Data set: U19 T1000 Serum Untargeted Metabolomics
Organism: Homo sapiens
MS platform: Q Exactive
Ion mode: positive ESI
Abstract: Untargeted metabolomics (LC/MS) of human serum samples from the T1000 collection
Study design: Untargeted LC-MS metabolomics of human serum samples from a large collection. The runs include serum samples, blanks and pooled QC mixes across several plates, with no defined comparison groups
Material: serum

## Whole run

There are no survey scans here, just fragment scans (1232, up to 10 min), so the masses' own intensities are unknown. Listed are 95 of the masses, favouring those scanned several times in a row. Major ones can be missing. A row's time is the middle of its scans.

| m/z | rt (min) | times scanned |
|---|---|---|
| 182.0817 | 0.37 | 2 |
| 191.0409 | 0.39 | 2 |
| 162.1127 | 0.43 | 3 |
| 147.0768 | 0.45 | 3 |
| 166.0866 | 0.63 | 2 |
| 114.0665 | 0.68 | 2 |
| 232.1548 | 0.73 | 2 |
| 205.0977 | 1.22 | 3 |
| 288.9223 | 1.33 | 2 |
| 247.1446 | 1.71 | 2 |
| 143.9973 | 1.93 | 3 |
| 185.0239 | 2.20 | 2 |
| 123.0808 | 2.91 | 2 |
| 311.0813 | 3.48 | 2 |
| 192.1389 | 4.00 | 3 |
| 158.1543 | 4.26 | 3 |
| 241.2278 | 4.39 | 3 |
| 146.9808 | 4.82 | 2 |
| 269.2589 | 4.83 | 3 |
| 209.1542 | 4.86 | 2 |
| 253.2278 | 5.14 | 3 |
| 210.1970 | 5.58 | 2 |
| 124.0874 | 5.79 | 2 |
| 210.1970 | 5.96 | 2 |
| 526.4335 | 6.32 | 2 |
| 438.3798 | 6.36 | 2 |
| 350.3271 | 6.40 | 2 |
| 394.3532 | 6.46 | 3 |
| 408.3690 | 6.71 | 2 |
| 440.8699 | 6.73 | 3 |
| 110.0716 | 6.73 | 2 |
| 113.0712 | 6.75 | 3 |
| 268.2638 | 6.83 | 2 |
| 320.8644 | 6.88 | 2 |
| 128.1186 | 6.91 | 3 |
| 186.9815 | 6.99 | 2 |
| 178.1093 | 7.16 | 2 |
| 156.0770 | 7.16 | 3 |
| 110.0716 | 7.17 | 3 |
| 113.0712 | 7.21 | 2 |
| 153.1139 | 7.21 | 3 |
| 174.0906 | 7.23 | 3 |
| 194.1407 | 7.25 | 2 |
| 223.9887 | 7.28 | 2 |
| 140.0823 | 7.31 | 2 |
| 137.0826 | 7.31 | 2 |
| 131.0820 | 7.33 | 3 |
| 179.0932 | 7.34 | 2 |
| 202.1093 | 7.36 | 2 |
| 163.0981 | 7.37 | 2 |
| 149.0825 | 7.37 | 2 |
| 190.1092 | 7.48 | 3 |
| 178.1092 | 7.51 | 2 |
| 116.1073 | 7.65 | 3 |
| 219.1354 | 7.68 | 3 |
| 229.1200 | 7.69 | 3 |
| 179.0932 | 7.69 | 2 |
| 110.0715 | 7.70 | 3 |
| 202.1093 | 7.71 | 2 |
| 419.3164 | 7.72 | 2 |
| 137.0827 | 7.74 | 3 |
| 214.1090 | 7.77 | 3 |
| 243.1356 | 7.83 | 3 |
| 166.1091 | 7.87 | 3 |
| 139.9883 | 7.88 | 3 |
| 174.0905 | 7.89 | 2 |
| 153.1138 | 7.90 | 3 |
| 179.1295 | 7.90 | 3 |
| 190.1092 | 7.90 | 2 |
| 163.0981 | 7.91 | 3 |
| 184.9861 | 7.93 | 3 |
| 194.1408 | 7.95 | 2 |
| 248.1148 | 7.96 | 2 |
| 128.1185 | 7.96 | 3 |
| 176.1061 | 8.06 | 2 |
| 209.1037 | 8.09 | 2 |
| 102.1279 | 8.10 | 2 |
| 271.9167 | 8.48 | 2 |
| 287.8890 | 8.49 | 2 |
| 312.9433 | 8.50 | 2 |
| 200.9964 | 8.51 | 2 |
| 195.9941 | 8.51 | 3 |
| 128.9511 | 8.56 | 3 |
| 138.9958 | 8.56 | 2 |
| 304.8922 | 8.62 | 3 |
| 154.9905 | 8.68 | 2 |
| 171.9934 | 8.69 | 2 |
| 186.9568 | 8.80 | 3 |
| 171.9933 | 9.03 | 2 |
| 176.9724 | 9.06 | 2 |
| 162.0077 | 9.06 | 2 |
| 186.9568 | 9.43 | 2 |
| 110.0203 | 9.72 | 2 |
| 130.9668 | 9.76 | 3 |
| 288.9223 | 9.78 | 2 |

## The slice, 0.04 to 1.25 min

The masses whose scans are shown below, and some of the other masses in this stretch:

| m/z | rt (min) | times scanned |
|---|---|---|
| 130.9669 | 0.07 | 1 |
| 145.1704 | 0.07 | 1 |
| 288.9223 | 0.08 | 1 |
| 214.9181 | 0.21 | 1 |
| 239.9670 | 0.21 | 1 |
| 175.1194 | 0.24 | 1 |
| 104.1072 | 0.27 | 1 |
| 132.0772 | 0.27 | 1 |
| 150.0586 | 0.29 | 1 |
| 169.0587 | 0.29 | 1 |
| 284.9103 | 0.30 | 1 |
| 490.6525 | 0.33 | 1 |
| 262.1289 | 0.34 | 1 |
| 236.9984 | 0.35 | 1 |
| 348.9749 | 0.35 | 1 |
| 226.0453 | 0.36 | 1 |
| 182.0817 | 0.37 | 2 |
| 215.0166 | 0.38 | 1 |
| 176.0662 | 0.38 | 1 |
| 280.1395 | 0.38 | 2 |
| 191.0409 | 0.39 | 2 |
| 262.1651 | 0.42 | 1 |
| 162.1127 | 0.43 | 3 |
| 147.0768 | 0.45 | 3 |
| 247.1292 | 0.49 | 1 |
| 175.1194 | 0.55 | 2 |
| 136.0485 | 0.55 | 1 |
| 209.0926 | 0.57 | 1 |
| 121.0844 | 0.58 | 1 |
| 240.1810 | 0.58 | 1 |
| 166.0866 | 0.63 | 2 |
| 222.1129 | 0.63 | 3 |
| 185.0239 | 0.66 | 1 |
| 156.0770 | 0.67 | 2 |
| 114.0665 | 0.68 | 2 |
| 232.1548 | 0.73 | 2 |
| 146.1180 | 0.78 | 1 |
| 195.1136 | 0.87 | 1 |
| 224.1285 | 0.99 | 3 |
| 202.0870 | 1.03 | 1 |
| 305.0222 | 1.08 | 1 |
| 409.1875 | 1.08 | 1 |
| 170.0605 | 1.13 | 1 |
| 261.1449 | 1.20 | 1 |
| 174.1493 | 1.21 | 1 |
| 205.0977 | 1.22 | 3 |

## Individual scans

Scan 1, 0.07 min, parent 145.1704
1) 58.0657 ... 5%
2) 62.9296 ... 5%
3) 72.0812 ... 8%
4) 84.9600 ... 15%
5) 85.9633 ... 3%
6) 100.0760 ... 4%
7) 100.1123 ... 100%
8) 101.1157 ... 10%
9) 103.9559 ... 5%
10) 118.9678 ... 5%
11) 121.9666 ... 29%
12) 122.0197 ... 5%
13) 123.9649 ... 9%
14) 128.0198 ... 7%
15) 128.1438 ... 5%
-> C8H21N2+; most likely C8H20N2 as [M+H]+. No structure assigned. Class: Organonitrogen compounds.
Chance of each structure for C8H20N2 [M+H]+: 0.32 N,N'-diethylbutane-1,4-diamine, CCNCCCCNCC; 0.68 not listed
Peak formulas, by exact mass: 58.0657: C3H8N+ (C5H13N lost); 72.0812: C4H10N+ (C4H11N lost); 100.1123: C6H14N+ (C2H7N lost); 128.1438: C8H18N+ (NH3 lost)

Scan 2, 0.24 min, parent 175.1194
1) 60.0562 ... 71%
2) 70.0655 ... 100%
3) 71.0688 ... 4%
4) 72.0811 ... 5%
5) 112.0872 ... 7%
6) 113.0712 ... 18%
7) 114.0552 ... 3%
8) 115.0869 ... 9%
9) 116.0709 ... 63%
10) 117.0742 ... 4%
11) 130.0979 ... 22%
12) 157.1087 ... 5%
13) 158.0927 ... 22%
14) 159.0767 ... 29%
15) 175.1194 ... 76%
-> Level 2: Arginine | C6H14N4O2 | [M+H]+ | C(CCNC(=N)N)C(N)C(=O)O. Compound class: Organic acids and derivatives / Carboxylic acids and derivatives.
Peak formulas, by exact mass: 70.0655: C4H8N+; 72.0811: C4H10N+; 112.0872: C5H10N3+ (CH5NO2 lost); 113.0712: C5H9N2O+ (CH6N2O lost); 115.0869: C5H11N2O+ (CH4N2O lost); 116.0709: C5H10NO2+ (CH5N3 lost); 130.0979: C5H12N3O+ (CH3NO lost); 157.1087: C6H13N4O+ (H2O lost); 158.0927: C6H12N3O2+ (NH3 lost); 175.1194: C6H15N4O2+ precursor

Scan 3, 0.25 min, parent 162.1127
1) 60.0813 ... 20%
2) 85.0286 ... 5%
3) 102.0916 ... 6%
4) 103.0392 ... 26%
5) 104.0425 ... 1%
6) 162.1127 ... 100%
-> Ion formula C7H16NO3+; adduct and structure open.
Peak formulas, by exact mass: 60.0813: C3H10N+; 85.0286: C4H5O2+; 102.0916: C5H12NO+ (C2H4O2 lost); 103.0392: C4H7O3+ (C3H9N lost); 162.1127: C7H16NO3+ precursor

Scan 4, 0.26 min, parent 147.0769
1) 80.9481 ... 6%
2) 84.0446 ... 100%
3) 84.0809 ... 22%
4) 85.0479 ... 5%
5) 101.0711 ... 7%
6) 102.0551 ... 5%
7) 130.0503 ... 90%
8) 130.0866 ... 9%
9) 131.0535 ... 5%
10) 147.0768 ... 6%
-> [M+H]+, C5H10N2O3, N=C(O)CCC(N)C(=O)O, Glutamine [level 2].
Peak formulas, by exact mass: 84.0446: C4H6NO+ (CH5NO2 lost); 101.0711: C4H9N2O+ (CH2O2 lost); 102.0551: C4H8NO2+ (CH3NO lost); 130.0503: C5H8NO3+ (NH3 lost); 147.0768: C5H11N2O3+ precursor

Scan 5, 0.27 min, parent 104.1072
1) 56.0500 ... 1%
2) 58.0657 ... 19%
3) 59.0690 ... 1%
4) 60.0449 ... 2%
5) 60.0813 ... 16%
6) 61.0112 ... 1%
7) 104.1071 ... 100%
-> Choline, C[N+](C)(C)CCO; C5H14NO, [M]+. No standard was run. Class: Organonitrogen compounds.
Chance of each structure for C5H14NO [M]+: 0.91 Choline, C[N+](C)(C)CCO; 0.09 not listed
Peak formulas, by exact mass: 58.0657: C3H8N+ dimethyliminium; 60.0449: C2H6NO+ (C3H8 lost); 60.0813: C3H10N+ protonated trimethylamine; 104.1071: C5H14NO+ precursor

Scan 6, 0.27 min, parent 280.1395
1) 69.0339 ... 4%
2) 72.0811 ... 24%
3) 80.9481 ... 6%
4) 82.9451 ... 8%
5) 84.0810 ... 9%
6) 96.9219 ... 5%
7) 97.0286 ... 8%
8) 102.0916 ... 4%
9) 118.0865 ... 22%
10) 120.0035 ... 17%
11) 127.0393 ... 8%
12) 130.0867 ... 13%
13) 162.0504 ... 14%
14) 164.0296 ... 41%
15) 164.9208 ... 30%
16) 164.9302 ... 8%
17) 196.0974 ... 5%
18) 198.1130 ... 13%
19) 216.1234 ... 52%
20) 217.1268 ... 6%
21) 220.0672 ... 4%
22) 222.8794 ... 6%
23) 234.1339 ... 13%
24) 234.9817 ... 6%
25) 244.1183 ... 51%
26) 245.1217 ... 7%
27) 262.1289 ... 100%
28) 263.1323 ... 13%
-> C11H22NO7+; most likely C11H21NO7 as [M+H]+. No structure assigned.
Chance of each structure for C11H21NO7 [M+H]+: 0.16 N-(1-deoxy-fructopyranos-1-yl)-valine betaine, CC(C)C(NCC1(O)OCC(O)C(O)C1O)C(=O)O; 0.13 N-(1-Deoxy-1-fructosyl)valine, CC(C)C(NCC1(O)OC(CO)C(O)C1O)C(=O)O; 0.11 CC(C)C(NCC(=O)C(O)C(O)C(O)CO)C(=O)O; 0.60 not listed
Peak formulas, by exact mass: 69.0339: C4H5O+; 72.0811: C4H10N+; 84.0810: C5H10N+; 97.0286: C5H5O2+; 102.0916: C5H12NO+; 118.0865: C5H12NO2+; 127.0393: C6H7O3+; 130.0867: C6H12NO2+; 196.0974: C10H14NO3+; 198.1130: C10H16NO3+; 216.1234: C10H18NO4+ (CH2O2 + H2O lost); 234.1339: C10H20NO5+ (CH2O2 lost); 244.1183: C11H18NO5+ (2 H2O lost); 262.1289: C11H20NO6+ (H2O lost)

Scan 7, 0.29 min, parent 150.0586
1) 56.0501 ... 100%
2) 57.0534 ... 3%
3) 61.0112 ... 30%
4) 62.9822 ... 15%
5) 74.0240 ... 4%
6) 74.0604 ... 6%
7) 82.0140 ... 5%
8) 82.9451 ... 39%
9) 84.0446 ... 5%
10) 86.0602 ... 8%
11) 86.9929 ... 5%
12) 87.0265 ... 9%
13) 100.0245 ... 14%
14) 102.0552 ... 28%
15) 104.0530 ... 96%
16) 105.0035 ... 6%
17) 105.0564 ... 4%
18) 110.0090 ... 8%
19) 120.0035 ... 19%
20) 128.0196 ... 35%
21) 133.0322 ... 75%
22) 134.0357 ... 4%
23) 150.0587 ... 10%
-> Formula C5H11NO2S, ion [M+H]+. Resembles Methionine (CSCCC(N)C(=O)O) but not peak for peak; possibly an isomer.
Peak formulas, by exact mass: 56.0501: C3H6N+ (C2H6O2S lost); 61.0112: C2H5S+ (C3H7NO2 lost); 74.0240: C2H4NO2+ (C3H8S lost); 74.0604: C3H8NO+ (C2H4OS lost); 84.0446: C4H6NO+; 87.0265: C4H7S+ (CH5NO2 lost); 102.0552: C4H8NO2+ (CH4S lost); 104.0530: C4H10NS+ (CH2O2 lost); 133.0322: C5H9O2S+ (NH3 lost); 150.0587: C5H12NO2S+ precursor

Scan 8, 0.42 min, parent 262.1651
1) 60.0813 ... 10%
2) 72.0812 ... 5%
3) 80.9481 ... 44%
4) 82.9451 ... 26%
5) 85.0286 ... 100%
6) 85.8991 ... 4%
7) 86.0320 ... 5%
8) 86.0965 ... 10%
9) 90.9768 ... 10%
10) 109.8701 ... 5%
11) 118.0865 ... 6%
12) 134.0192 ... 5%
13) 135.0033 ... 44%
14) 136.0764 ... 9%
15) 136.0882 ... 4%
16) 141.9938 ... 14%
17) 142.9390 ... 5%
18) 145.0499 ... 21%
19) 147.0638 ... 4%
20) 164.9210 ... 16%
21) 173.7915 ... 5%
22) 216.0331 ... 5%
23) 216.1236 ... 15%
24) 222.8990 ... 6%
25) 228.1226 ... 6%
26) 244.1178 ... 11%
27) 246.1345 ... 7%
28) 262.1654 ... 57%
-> Fragments are those of a acylcarnitine. Mass fits CAR 5:0;O, C12H23NO5, as [M+H]+. The places of the oxygens and of any double bond are not determined.
Peak formulas, by exact mass: 60.0813: C3H10N+; 72.0812: C4H10N+; 85.0286: C4H5O2+; 86.0965: C5H12N+; 118.0865: C5H12NO2+; 136.0764: C8H10NO+; 145.0499: C6H9O4+; 216.1236: C10H18NO4+ (C2H6O lost); 228.1226: C11H18NO4+; 246.1345: C11H20NO5+ (CH4 lost); 262.1654: C12H24NO5+ precursor

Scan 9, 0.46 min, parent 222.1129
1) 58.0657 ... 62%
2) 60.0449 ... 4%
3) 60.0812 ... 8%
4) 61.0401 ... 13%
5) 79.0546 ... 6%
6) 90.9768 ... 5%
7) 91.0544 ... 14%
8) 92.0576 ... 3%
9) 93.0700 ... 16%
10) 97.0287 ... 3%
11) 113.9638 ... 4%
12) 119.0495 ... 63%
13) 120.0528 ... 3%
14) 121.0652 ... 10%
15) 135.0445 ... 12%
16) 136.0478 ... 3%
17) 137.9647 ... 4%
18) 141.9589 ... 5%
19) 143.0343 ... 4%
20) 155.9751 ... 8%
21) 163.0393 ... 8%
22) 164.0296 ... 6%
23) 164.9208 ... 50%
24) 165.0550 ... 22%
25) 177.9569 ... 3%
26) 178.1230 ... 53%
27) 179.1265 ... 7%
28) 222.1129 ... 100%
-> Ion formula C12H16NO3+; adduct and structure open.
Peak formulas, by exact mass: 58.0657: C3H8N+; 60.0449: C2H6NO+; 60.0812: C3H10N+; 79.0546: C6H7+; 91.0544: C7H7+; 93.0700: C7H9+; 97.0287: C5H5O2+; 119.0495: C8H7O+; 121.0652: C8H9O+; 135.0445: C8H7O2+ (C4H9NO lost); 163.0393: C9H7O3+ (C3H9N lost); 165.0550: C9H9O3+ (C3H7N lost); 178.1230: C11H16NO+ (CO2 lost); 222.1129: C12H16NO3+ precursor

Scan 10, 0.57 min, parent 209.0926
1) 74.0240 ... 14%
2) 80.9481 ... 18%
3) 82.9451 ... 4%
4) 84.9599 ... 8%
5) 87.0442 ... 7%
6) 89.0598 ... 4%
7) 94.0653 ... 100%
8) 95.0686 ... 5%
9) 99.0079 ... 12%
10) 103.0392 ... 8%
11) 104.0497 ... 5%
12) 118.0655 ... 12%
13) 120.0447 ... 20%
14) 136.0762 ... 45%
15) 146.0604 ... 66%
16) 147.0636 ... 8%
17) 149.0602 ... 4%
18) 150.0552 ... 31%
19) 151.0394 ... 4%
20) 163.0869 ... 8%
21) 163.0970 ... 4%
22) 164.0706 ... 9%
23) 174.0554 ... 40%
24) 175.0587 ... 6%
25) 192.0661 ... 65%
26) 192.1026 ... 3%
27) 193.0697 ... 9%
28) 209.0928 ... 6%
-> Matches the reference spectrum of Kynurenine. Formula C10H12N2O3, ion [M+H]+, structure Nc1ccccc1C(=O)CC(N)C(=O)O.
Peak formulas, by exact mass: 74.0240: C2H4NO2+; 94.0653: C6H8N+; 99.0079: C4H3O3+; 104.0497: C7H6N+; 118.0655: C8H8N+ (C2H5NO3 lost); 120.0447: C7H6NO+ (C3H7NO2 lost); 136.0762: C8H10NO+ (C2H3NO2 lost); 146.0604: C9H8NO+ (CH5NO2 lost); 150.0552: C8H8NO2+ (C2H5NO lost); 163.0869: C9H11N2O+ (CH2O2 lost); 164.0706: C9H10NO2+ (CH3NO lost); 174.0554: C10H8NO2+ (H2O + NH3 lost); 192.0661: C10H10NO3+ (NH3 lost); 209.0928: C10H13N2O3+ precursor

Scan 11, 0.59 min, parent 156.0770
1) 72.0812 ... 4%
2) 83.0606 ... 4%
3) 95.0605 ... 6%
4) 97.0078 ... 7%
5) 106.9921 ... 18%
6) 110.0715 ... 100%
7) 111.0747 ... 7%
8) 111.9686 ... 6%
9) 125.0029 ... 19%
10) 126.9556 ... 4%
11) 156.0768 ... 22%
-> histidine, NC(Cc1c[nH]cn1)C(=O)O; C6H9N3O2, [M+H]+. No standard was run. Class: Carboxylic acids and derivatives.
Chance of each structure for C6H9N3O2 [M+H]+: 0.93 histidine, NC(Cc1c[nH]cn1)C(=O)O; 0.07 not listed
Peak formulas, by exact mass: 72.0812: C4H10N+ (C2N2O2 lost); 95.0605: C5H7N2+ (CH3NO2 lost); 110.0715: C5H8N3+ histidine immonium; 156.0768: C6H10N3O2+ precursor

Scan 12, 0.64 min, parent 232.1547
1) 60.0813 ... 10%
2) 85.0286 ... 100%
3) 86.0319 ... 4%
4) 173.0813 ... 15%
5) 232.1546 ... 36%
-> CAR 4:0, C11H21NO4, [M+H]+ (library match).
Peak formulas, by exact mass: 60.0813: C3H10N+; 85.0286: C4H5O2+; 173.0813: C8H13O4+ (C3H9N lost); 232.1546: C11H22NO4+ precursor

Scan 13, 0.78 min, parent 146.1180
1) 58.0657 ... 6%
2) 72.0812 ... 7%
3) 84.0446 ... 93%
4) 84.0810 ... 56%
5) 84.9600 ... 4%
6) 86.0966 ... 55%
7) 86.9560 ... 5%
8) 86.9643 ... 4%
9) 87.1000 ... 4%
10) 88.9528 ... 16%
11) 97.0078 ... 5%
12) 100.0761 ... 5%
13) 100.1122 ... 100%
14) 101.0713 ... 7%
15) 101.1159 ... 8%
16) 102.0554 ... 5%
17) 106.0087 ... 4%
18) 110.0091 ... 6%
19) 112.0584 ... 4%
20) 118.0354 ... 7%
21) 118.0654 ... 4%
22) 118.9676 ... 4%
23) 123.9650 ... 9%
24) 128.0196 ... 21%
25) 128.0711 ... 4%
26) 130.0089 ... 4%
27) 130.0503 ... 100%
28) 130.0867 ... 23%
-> Ion formula C7H16NO2+; adduct and structure open. Class: Carboxylic acids and derivatives.
Peak formulas, by exact mass: 58.0657: C3H8N+ (C4H8O2 lost); 72.0812: C4H10N+ (C3H6O2 lost); 84.0446: C4H6NO+; 84.0810: C5H10N+ (C2H6O2 lost); 86.0966: C5H12N+ (C2H4O2 lost); 100.0761: C5H10NO+ (C2H6O lost); 100.1122: C6H14N+ (CH2O2 lost); 102.0554: C4H8NO2+ (C3H8 lost); 130.0867: C6H12NO2+ (CH4 lost)

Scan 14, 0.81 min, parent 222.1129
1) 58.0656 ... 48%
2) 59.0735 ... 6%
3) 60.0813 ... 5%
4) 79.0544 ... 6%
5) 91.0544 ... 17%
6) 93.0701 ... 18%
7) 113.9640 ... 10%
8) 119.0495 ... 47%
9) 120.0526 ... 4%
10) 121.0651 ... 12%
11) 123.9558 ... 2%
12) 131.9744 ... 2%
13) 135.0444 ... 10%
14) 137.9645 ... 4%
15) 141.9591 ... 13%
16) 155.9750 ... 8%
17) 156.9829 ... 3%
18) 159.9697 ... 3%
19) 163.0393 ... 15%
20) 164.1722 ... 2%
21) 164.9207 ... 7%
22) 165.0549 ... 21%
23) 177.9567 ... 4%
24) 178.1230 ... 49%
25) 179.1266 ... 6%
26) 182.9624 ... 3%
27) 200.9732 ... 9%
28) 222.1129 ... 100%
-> Ion formula C12H16NO3+; adduct and structure open.
Peak formulas, by exact mass: 58.0656: C3H8N+; 60.0813: C3H10N+; 79.0544: C6H7+; 91.0544: C7H7+; 93.0701: C7H9+; 119.0495: C8H7O+; 121.0651: C8H9O+; 135.0444: C8H7O2+ (C4H9NO lost); 163.0393: C9H7O3+ (C3H9N lost); 165.0549: C9H9O3+ (C3H7N lost); 178.1230: C11H16NO+ (CO2 lost); 222.1129: C12H16NO3+ precursor

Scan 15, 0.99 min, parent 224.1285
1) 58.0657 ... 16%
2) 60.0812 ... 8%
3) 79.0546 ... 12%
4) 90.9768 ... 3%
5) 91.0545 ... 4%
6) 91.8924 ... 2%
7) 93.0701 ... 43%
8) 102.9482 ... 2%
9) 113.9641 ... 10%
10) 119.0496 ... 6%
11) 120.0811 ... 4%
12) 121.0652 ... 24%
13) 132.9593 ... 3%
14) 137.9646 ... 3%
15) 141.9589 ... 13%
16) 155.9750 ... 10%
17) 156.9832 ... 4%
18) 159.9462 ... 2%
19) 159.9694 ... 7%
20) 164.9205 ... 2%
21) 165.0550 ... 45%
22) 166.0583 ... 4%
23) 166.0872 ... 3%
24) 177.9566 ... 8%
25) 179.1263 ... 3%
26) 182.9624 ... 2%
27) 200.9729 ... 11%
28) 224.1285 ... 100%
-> Ion formula C12H18NO3+; adduct and structure open.
Peak formulas, by exact mass: 58.0657: C3H8N+; 60.0812: C3H10N+; 79.0546: C6H7+; 91.0545: C7H7+; 93.0701: C7H9+; 119.0496: C8H7O+; 120.0811: C8H10N+; 121.0652: C8H9O+; 165.0550: C9H9O3+ (C3H9N lost); 166.0872: C9H12NO2+ (C3H6O lost); 224.1285: C12H18NO3+ precursor

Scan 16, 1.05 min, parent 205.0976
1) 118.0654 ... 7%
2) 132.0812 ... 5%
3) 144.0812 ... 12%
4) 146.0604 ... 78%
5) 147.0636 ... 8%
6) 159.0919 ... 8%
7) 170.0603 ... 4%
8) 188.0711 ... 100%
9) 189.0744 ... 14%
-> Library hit: Tryptophan; C11H12N2O2; [M+H]+; NC(Cc1c[nH]c2ccccc12)C(=O)O. Ambiguous: O=C(O)CNCc1c[nH]c2ccccc12 fits too.
Peak formulas, by exact mass: 118.0654: C8H8N+ (C3H5NO2 lost); 132.0812: C9H10N+ (C2H3NO2 lost); 144.0812: C10H10N+ (CH3NO2 lost); 146.0604: C9H8NO+ (C2H5NO lost); 159.0919: C10H11N2+ (CH2O2 lost); 170.0603: C11H8NO+ (H2O + NH3 lost); 188.0711: C11H10NO2+ (NH3 lost)

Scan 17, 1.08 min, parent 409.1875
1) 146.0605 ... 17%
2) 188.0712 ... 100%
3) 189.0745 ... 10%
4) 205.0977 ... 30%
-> Ion formula C22H25N4O4+; adduct and structure open. Class: Indoles and derivatives.
Peak formulas, by exact mass: 146.0605: C9H8NO+; 188.0712: C11H10NO2+; 205.0977: C11H13N2O2+

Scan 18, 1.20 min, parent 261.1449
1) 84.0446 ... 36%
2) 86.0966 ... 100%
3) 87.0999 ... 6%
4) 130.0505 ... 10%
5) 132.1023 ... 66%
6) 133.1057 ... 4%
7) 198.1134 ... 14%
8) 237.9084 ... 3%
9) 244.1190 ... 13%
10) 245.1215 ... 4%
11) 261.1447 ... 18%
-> C11H20N2O5, seen as [M+H]+. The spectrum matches gamma-Glutamylleucine, O=C(O)C(CC(C)C)NC(=O)CCC(N)C(=O)O (MSI level 2). A positional isomer or stereoisomer could give the same spectrum. Belongs to Organic acids and derivatives / Carboxylic acids and derivatives.
Peak formulas, by exact mass: 84.0446: C4H6NO+; 86.0966: C5H12N+; 130.0505: C5H8NO3+; 132.1023: C6H14NO2+; 198.1134: C10H16NO3+ (CH5NO2 lost); 244.1190: C11H18NO5+ (NH3 lost); 261.1447: C11H21N2O5+ precursor

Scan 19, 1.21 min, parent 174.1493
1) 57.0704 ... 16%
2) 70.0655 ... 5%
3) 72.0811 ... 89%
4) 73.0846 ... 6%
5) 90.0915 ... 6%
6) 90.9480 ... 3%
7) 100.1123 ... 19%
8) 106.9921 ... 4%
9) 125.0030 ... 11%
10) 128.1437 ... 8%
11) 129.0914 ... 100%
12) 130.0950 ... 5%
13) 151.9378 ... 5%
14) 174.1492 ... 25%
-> C9H20NO2+; most likely C9H19NO2 as [M+H]+. No structure assigned.
Chance of each structure for C9H19NO2 [M+H]+: 0.09 2-(dimethylamino)ethyl 3-methylbutanoate, CC(C)CC(=O)OCCN(C)C; 0.05 2-(dimethylamino)ethyl 2-methylbutanoate, CCC(C)C(=O)OCCN(C)C; 0.04 2-(ethylamino)ethyl 3-methylbutanoate, CCNCCOC(=O)CC(C)C; 0.04 1-(dimethylamino)ethyl pentanoate, CCCCC(=O)OC(C)N(C)C; 0.78 not listed
Peak formulas, by exact mass: 57.0704: C4H9+; 70.0655: C4H8N+; 72.0811: C4H10N+; 90.0915: C4H12NO+ (C5H8O lost); 100.1123: C6H14N+ (C3H6O2 lost); 128.1437: C8H18N+ (CH2O2 lost); 129.0914: C7H13O2+ (C2H7N lost); 174.1492: C9H20NO2+ precursor

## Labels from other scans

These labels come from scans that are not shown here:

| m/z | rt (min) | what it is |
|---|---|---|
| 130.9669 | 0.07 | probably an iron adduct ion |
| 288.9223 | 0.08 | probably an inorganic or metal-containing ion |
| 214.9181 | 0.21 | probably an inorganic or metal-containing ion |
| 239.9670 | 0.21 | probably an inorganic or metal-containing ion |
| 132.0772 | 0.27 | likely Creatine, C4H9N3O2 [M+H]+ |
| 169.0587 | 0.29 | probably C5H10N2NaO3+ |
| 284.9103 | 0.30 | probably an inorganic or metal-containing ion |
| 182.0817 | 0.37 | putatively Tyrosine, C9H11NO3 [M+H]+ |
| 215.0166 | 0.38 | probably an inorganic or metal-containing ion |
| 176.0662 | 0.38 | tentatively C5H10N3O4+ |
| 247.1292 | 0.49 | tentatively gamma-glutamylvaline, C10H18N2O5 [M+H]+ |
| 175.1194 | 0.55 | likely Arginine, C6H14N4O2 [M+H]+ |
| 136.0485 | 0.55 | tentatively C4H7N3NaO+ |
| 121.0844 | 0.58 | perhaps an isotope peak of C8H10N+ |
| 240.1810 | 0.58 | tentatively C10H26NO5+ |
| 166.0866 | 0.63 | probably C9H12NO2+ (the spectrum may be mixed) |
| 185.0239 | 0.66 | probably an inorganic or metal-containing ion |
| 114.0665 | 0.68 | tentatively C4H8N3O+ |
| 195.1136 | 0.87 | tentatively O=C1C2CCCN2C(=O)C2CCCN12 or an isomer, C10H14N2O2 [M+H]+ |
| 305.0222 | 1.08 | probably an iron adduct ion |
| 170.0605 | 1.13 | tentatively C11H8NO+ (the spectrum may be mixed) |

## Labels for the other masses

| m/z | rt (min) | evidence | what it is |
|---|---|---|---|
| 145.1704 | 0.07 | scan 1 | probably C8H20N2 [M+H]+ |
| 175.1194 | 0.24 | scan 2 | putatively Arginine, C6H14N4O2 [M+H]+ |
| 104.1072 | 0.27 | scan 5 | Choline, C5H14NO [M]+ |
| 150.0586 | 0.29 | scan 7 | tentatively Methionine or an isomer, C5H11NO2S [M+H]+ |
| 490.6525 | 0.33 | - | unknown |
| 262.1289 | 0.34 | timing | probably [M+H-H2O]+ of the molecule that gives 280.1395 (C11H21NO7) |
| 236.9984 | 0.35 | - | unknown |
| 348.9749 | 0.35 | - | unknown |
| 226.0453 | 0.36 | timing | probably [M+2Na-H]+ of the molecule that gives 182.0817 (putatively Tyrosine) |
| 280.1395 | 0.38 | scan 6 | probably C11H21NO7 [M+H]+ |
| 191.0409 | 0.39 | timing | probably [M+2Na-H]+ of the molecule that gives 147.0768 (putatively Glutamine) |
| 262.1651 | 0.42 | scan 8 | CAR 5:0;O, C12H23NO5 [M+H]+ |
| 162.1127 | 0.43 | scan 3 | C7H16NO3+ |
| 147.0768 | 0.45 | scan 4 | putatively Glutamine, C5H10N2O3 [M+H]+ |
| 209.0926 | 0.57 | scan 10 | putatively Kynurenine, C10H12N2O3 [M+H]+ |
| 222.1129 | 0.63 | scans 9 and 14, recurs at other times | C12H16NO3+ (perhaps background, or a peak's tail) |
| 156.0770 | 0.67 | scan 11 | histidine, C6H9N3O2 [M+H]+ |
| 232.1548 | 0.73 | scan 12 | putatively CAR 4:0, C11H21NO4 [M+H]+ |
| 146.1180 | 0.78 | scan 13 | C7H16NO2+ |
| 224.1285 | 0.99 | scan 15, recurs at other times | C12H18NO3+ (perhaps background, or a peak's tail) |
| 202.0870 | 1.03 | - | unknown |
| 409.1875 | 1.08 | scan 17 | C22H25N4O4+ |
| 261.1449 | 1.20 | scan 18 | putatively gamma-Glutamylleucine or an isomer, C11H20N2O5 [M+H]+ |
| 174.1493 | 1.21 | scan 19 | probably C9H19NO2 [M+H]+ |
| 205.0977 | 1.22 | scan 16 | putatively Tryptophan or an isomer, C11H12N2O2 [M+H]+ |

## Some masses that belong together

- At 0.37 min, 2 masses probably come from one molecule, putatively Tyrosine (C9H11NO3): 182.0817 [M+H]+ and 226.0453 [M+2Na-H]+.
- At 0.38 min, 2 masses probably come from one molecule, C11H21NO7: 280.1395 [M+H]+ and 262.1289 [M+H-H2O]+.
- At 0.45 min, 2 masses probably come from one molecule, putatively Glutamine (C5H10N2O3): 147.0768 [M+H]+ and 191.0409 [M+2Na-H]+.